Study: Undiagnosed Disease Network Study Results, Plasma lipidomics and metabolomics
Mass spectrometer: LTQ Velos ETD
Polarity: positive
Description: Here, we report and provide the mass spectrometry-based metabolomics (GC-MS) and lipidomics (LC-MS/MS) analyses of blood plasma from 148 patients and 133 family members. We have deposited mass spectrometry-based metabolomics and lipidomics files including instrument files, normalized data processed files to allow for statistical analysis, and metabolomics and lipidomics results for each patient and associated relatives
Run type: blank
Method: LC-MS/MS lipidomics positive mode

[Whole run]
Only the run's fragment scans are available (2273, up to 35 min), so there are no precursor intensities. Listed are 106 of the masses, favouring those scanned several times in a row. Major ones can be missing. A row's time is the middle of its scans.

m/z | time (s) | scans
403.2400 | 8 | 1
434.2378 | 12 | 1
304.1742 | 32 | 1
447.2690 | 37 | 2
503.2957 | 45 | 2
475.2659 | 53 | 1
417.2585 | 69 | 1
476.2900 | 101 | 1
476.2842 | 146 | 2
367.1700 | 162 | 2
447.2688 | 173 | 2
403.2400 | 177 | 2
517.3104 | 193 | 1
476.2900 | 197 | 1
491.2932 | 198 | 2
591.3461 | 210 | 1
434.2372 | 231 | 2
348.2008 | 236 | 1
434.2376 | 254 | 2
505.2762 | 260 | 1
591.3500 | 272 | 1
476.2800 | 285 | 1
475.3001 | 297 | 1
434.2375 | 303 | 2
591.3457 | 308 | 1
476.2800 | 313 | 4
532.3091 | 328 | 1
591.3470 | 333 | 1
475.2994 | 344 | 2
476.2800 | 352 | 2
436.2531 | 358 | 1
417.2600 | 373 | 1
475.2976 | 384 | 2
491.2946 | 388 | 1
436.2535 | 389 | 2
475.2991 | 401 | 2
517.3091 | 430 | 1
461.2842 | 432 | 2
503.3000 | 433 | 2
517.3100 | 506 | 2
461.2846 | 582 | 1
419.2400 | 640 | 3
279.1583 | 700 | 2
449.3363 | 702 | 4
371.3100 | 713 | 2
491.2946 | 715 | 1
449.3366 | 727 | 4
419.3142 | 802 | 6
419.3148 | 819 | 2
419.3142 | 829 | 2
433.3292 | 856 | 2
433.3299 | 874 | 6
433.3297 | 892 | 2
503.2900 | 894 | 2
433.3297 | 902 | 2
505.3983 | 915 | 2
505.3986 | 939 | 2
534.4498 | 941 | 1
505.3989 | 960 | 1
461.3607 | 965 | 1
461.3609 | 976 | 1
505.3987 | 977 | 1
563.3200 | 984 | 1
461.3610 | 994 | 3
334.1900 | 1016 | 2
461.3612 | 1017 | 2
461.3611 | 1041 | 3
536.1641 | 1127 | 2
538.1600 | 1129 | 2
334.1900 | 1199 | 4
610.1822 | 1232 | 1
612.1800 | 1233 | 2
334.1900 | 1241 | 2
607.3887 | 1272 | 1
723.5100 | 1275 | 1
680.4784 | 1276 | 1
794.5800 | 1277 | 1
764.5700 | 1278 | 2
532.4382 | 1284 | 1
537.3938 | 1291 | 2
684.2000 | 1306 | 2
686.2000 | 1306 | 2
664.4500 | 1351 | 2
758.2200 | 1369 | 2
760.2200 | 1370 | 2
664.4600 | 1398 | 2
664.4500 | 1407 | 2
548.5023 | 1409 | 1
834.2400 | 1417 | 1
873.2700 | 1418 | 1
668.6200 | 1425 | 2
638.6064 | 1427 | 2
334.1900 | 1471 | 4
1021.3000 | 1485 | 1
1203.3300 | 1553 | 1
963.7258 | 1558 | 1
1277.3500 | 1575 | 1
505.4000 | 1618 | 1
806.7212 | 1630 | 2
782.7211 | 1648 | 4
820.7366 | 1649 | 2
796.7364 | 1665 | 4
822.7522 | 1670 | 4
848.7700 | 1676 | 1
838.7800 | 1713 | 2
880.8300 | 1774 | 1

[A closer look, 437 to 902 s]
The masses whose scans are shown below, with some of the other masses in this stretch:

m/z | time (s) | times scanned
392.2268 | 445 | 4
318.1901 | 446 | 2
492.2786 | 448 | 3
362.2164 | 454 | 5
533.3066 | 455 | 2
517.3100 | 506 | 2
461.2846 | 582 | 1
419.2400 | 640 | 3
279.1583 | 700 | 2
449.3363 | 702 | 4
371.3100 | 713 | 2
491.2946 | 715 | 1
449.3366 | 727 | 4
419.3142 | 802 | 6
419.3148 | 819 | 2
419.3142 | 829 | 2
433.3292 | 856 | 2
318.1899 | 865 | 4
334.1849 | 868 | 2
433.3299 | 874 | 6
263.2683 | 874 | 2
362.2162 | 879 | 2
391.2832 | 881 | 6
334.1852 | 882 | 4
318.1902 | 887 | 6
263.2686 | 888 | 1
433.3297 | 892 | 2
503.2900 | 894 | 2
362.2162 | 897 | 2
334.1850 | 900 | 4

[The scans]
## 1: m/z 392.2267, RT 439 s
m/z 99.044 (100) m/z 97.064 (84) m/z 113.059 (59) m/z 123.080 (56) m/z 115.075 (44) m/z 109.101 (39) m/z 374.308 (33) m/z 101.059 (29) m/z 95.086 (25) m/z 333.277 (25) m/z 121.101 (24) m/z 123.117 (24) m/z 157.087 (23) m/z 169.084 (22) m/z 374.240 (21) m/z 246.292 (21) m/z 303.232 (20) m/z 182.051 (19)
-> Ion formula probably C18H34NO8+. Confidence 0.79.
Assigned peaks:
95.086 = C7H11+
97.064 = C6H9O+
99.044 = C5H7O2+
101.059 = C5H9O2+
109.101 = C8H13+
113.059 = C6H9O2+
115.075 = C6H11O2+
121.101 = C9H13+
123.080 = C8H11O+
123.117 = C9H15+

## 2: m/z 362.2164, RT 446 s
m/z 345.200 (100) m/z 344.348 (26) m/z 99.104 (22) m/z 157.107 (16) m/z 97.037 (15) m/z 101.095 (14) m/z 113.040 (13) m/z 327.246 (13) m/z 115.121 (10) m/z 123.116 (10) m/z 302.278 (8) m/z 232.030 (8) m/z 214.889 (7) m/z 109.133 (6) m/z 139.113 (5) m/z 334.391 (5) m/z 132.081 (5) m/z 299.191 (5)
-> The ion is C17H32NO7+. A better scan would help confirm this.

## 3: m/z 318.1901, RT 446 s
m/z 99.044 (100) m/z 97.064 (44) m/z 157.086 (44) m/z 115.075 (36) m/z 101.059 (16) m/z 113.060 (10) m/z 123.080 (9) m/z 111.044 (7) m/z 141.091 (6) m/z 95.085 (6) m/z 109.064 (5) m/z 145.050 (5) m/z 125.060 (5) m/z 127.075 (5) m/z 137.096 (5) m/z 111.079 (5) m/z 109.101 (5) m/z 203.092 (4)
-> C15H28NO6+; most likely C15H24O6 as [M+NH4]+. No structure assigned. Confidence 0.88.
Assigned peaks:
95.085 = C7H11+
97.064 = C6H9O+
99.044 = C5H7O2+
101.059 = C5H9O2+
109.064 = C7H9O+
109.101 = C8H13+
111.044 = C6H7O2+
111.079 = C7H11O+
113.060 = C6H9O2+
115.075 = C6H11O2+
123.080 = C8H11O+
125.060 = C7H9O2+
127.075 = C7H11O2+
137.096 = C9H13O+
141.091 = C8H13O2+
145.050 = C6H9O4+
157.086 = C8H13O3+
203.092 = C9H15O5+
Ranked candidates for C15H24O6 [M+NH4]+:
0.11 CC=COC1C(C2COC(C)(C)O2)OC2OC(C)(C)OC21
0.89 not listed

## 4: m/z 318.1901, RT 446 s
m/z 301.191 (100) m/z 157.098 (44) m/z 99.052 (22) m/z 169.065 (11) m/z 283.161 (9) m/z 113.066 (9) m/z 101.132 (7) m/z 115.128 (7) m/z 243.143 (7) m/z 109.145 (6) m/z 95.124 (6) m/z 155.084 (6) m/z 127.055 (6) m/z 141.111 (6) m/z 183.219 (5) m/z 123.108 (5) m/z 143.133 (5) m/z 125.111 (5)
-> The ion is C15H28NO6+. A better scan would help confirm this.

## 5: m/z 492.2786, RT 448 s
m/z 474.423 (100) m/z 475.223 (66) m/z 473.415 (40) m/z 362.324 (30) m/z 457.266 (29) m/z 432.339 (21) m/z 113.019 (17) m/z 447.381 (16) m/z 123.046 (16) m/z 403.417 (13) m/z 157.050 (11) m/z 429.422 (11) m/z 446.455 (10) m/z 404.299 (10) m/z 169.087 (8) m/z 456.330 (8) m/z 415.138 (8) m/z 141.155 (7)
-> The ion is C23H42NO10+. A better scan would help confirm this.

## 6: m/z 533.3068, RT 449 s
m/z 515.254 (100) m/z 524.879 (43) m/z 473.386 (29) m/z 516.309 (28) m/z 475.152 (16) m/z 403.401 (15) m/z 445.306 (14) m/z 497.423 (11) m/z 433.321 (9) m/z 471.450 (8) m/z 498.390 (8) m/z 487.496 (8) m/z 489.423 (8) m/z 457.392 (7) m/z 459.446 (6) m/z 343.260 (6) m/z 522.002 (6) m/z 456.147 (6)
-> Ion formula probably C25H45N2O10+. This ion alone may not settle the call. Much of the strong signal is not assigned to this ion.

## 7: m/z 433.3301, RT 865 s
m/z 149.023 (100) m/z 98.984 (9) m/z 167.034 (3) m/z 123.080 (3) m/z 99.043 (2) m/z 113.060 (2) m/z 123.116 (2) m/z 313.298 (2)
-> Ion formula probably C27H45O4+. Confidence 0.87.
Assigned peaks:
149.023 = C8H5O3+

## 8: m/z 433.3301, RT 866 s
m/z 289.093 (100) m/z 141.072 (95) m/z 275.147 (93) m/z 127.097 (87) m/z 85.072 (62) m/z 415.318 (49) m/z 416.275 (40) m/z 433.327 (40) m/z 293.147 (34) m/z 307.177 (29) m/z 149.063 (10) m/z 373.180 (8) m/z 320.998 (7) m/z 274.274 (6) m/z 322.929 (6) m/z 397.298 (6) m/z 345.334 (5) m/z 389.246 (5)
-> Ion formula probably C27H45O4+. Much of the strong signal is not assigned to this ion.

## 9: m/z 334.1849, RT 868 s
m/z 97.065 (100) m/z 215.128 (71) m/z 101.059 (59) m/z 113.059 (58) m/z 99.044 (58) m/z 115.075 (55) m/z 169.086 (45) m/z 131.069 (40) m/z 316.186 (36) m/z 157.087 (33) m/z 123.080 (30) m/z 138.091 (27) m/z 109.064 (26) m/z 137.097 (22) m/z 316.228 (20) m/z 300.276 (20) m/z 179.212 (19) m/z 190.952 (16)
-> Ion formula probably C15H28NO7+. This spectrum alone may not be enough to confirm it. Confidence 0.79.
Assigned peaks:
97.065 = C6H9O+
99.044 = C5H7O2+
101.059 = C5H9O2+
109.064 = C7H9O+
113.059 = C6H9O2+
115.075 = C6H11O2+
123.080 = C8H11O+
131.069 = C6H11O3+
137.097 = C9H13O+
169.086 = C9H13O3+
215.128 = C11H19O4+

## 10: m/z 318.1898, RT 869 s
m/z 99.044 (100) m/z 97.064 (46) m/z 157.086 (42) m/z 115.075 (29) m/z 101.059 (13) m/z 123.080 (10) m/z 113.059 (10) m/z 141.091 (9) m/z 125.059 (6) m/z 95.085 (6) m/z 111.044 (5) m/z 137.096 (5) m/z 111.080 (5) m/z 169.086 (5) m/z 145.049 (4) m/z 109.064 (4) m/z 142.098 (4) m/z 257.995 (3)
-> C15H28NO6+; most likely C15H24O6 as [M+NH4]+. No structure assigned. Confidence 0.87.
Assigned peaks:
95.085 = C7H11+
97.064 = C6H9O+
99.044 = C5H7O2+
101.059 = C5H9O2+
111.044 = C6H7O2+
111.080 = C7H11O+
113.059 = C6H9O2+
115.075 = C6H11O2+
123.080 = C8H11O+
125.059 = C7H9O2+
137.096 = C9H13O+
141.091 = C8H13O2+
145.049 = C6H9O4+
157.086 = C8H13O3+
169.086 = C9H13O3+
Ranked candidates for C15H24O6 [M+NH4]+:
0.11 CC=COC1C(C2COC(C)(C)O2)OC2OC(C)(C)OC21
0.89 not listed

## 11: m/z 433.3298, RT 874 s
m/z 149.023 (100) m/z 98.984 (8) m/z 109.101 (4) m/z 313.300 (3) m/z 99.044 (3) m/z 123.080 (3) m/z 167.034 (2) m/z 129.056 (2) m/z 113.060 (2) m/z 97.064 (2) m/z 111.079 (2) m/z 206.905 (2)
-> Ion formula probably C27H45O4+. Confidence 0.87.
Assigned peaks:
109.101 = C8H13+
149.023 = C8H5O3+

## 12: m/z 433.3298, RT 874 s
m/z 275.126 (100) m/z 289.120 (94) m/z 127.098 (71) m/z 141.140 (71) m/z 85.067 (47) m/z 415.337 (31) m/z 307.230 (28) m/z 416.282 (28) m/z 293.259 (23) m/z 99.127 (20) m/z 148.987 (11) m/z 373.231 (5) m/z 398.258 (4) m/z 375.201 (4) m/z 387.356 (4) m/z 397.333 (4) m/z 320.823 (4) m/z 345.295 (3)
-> Ion formula probably C27H45O4+. A better scan would help confirm this. Much of the strong signal is not assigned to this ion.

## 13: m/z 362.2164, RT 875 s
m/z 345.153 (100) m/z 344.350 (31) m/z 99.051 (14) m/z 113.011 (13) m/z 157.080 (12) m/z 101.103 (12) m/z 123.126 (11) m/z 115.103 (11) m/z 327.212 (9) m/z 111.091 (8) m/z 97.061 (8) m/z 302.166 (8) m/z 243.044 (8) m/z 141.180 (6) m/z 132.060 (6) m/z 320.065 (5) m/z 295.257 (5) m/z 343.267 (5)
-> The ion is C17H32NO7+. A better scan would help confirm this.

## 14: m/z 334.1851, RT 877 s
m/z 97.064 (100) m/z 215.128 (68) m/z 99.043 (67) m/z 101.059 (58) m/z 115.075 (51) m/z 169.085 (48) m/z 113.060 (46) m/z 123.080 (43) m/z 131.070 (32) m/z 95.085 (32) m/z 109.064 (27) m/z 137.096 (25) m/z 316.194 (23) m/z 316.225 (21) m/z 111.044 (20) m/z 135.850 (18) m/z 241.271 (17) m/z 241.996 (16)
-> Ion formula probably C15H28NO7+. This spectrum alone may not be enough to confirm it. Confidence 0.80.
Assigned peaks:
95.085 = C7H11+
97.064 = C6H9O+
99.043 = C5H7O2+
101.059 = C5H9O2+
109.064 = C7H9O+
111.044 = C6H7O2+
113.060 = C6H9O2+
115.075 = C6H11O2+
123.080 = C8H11O+
131.070 = C6H11O3+
137.096 = C9H13O+
169.085 = C9H13O3+
215.128 = C11H19O4+

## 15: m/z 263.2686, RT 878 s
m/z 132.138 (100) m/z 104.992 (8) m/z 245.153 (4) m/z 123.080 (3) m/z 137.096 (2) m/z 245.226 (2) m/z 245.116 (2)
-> Ion formula probably C14H35N2O2+. Confidence 0.74.
Assigned peaks:
132.138 = C7H18NO+

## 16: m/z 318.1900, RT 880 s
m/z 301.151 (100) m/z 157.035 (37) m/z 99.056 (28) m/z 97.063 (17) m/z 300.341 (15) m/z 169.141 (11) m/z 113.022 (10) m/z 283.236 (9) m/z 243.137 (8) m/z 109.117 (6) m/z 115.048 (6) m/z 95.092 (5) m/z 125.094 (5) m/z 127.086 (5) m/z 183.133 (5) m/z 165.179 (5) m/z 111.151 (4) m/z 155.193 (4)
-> The ion is C15H28NO6+. A better scan would help confirm this.

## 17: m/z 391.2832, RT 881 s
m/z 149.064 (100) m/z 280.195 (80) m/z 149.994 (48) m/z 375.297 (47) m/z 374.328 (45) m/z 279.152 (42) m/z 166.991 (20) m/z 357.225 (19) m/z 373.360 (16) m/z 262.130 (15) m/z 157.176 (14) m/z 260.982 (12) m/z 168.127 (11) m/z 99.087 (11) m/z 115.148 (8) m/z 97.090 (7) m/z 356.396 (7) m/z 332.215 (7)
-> Ion formula probably C24H39O4+. Much of the strong signal is not assigned to this ion.

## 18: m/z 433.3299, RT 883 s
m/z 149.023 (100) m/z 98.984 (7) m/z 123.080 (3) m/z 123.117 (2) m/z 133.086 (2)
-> Ion formula probably C27H45O4+. Confidence 0.87.
Assigned peaks:
149.023 = C8H5O3+

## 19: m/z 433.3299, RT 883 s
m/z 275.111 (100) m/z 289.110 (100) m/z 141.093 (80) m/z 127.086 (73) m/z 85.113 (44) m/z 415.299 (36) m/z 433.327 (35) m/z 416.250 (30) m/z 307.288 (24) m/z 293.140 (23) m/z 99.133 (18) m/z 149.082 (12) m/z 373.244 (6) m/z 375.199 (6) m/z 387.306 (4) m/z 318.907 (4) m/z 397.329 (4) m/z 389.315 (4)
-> Ion formula probably C27H45O4+. A better scan would help confirm this. Much of the strong signal is not assigned to this ion.

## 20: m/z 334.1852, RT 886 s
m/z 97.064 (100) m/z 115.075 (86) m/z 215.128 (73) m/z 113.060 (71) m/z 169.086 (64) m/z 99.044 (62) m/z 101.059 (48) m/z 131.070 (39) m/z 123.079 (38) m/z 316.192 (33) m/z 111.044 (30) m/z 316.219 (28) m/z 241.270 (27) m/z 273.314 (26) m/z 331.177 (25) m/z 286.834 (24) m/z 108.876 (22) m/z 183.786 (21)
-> Ion formula probably C15H28NO7+. This spectrum alone may not be enough to confirm it. Confidence 0.81.
Assigned peaks:
97.064 = C6H9O+
99.044 = C5H7O2+
101.059 = C5H9O2+
111.044 = C6H7O2+
113.060 = C6H9O2+
115.075 = C6H11O2+
123.079 = C8H11O+
131.070 = C6H11O3+
169.086 = C9H13O3+
215.128 = C11H19O4+

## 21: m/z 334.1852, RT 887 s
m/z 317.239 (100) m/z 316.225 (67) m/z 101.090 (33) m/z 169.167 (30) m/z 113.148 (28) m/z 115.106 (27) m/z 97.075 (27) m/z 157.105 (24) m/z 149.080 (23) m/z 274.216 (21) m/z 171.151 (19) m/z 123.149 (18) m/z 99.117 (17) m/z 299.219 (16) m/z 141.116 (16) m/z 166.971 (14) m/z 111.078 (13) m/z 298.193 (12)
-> Low-mass fragments fit 99.117 C7H15+, 97.075 C5H9N2+. No confident formula. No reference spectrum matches.

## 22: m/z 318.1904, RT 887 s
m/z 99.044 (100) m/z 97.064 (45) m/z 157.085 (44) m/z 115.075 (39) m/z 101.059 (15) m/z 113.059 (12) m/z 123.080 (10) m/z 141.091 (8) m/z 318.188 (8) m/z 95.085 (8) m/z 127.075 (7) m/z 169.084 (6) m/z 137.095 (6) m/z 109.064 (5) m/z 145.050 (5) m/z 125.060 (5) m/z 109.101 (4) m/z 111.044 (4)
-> C15H28NO6+; most likely C15H24O6 as [M+NH4]+. No structure assigned. Confidence 0.87.
Assigned peaks:
95.085 = C7H11+
97.064 = C6H9O+
99.044 = C5H7O2+
101.059 = C5H9O2+
109.064 = C7H9O+
109.101 = C8H13+
111.044 = C6H7O2+
113.059 = C6H9O2+
115.075 = C6H11O2+
123.080 = C8H11O+
125.060 = C7H9O2+
127.075 = C7H11O2+
137.095 = C9H13O+
141.091 = C8H13O2+
145.050 = C6H9O4+
157.085 = C8H13O3+
318.188 = C15H28NO6+ precursor
Ranked candidates for C15H24O6 [M+NH4]+:
0.11 CC=COC1C(C2COC(C)(C)O2)OC2OC(C)(C)OC21
0.89 not listed

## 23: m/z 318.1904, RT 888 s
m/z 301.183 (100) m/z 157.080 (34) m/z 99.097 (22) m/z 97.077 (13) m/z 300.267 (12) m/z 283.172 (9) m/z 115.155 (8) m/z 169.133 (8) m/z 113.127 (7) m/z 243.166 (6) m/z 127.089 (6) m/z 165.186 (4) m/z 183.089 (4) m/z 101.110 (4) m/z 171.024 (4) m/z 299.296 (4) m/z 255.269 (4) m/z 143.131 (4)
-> The ion is C15H28NO6+. A better scan would help confirm this. Much of the strong signal is not assigned to this ion.

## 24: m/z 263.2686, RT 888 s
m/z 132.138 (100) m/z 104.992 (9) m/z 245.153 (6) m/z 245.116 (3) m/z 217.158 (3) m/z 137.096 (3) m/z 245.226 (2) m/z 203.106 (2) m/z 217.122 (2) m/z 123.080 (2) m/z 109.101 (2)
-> Ion formula probably C14H35N2O2+. Confidence 0.74.
Assigned peaks:
132.138 = C7H18NO+

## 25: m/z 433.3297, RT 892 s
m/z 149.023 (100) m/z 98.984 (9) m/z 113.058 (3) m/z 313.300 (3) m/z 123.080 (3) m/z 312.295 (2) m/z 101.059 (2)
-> C27H45O4+; most likely C27H44O4 as [M+H]+. No structure assigned. Confidence 0.74. Class: Benzene and substituted derivatives. A better scan would help confirm this.
Assigned peaks:
149.023 = C8H5O3+

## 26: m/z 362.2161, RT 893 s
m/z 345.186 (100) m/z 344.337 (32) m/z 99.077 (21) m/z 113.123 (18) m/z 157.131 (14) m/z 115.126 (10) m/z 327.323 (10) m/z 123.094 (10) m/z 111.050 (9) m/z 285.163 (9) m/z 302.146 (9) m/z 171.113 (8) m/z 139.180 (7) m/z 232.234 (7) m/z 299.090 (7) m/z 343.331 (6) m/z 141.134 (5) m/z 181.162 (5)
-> The ion is C17H32NO7+. A better scan would help confirm this.

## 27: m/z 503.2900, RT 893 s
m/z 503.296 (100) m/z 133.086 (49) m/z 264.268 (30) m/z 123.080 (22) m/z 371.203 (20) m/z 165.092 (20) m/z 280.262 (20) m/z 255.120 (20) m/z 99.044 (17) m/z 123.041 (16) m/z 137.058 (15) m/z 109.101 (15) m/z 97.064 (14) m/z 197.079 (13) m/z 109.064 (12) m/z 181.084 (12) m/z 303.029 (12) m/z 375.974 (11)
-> Low-mass fragments fit 133.086 C6H13O3+, 123.080 C8H11O+, 109.101 C8H13+, 99.044 C5H7O2+, 97.064 C6H9O+. Commonly read as 133.086 (polyethylene glycol unit), though other structures fit. No confident formula. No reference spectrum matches.

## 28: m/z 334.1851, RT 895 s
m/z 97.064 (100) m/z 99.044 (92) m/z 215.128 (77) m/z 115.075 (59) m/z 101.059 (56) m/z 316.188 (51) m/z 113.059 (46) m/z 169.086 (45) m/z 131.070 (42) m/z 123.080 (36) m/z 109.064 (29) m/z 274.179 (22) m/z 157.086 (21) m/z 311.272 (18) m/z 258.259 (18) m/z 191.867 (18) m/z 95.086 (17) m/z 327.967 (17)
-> Ion formula probably C15H28NO7+. This spectrum alone may not be enough to confirm it. Confidence 0.79.
Assigned peaks:
95.086 = C7H11+
97.064 = C6H9O+
99.044 = C5H7O2+
101.059 = C5H9O2+
109.064 = C7H9O+
113.059 = C6H9O2+
115.075 = C6H11O2+
123.080 = C8H11O+
131.070 = C6H11O3+
157.086 = C8H13O3+
169.086 = C9H13O3+
215.128 = C11H19O4+

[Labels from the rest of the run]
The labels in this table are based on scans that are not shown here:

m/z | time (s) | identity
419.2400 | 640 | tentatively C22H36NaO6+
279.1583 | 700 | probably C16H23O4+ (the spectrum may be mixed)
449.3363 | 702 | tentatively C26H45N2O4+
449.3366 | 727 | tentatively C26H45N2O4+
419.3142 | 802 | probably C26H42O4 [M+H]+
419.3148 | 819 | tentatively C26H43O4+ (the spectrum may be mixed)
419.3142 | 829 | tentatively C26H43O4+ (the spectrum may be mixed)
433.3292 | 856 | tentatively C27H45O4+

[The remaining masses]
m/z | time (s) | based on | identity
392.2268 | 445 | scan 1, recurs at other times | tentatively C18H34NO8+ (perhaps background, or a peak's tail)
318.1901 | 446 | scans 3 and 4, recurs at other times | probably C15H24O6 [M+NH4]+ (perhaps background, or a peak's tail)
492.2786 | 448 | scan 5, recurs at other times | probably C23H42NO10+ (perhaps background, or a peak's tail)
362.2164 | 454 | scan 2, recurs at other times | probably C17H32NO7+ (perhaps background, or a peak's tail)
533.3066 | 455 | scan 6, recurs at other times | tentatively C25H45N2O10+ (the spectrum may be mixed) (perhaps background, or a peak's tail)
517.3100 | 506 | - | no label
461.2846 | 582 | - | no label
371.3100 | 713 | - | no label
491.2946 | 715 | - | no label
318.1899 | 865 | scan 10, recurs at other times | probably C15H24O6 [M+NH4]+ (perhaps background, or a peak's tail)
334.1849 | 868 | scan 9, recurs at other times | tentatively C15H28NO7+ (perhaps background, or a peak's tail)
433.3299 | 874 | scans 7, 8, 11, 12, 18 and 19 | tentatively C27H45O4+
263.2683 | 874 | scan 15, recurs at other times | tentatively C14H35N2O2+ (perhaps background, or a peak's tail)
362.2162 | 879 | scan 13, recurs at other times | probably C17H32NO7+ (perhaps background, or a peak's tail)
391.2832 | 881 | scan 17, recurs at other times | tentatively C24H39O4+ (the spectrum may be mixed) (perhaps background, or a peak's tail)
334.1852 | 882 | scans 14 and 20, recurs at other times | tentatively C15H28NO7+ (perhaps background, or a peak's tail)
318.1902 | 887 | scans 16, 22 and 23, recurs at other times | probably C15H24O6 [M+NH4]+ (perhaps background, or a peak's tail)
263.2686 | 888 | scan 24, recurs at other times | tentatively C14H35N2O2+ (perhaps background, or a peak's tail)
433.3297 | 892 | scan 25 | probably C27H44O4 [M+H]+
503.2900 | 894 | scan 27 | no label
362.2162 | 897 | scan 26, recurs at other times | probably C17H32NO7+ (perhaps background, or a peak's tail)
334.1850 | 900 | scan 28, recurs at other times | tentatively C15H28NO7+ (perhaps background, or a peak's tail)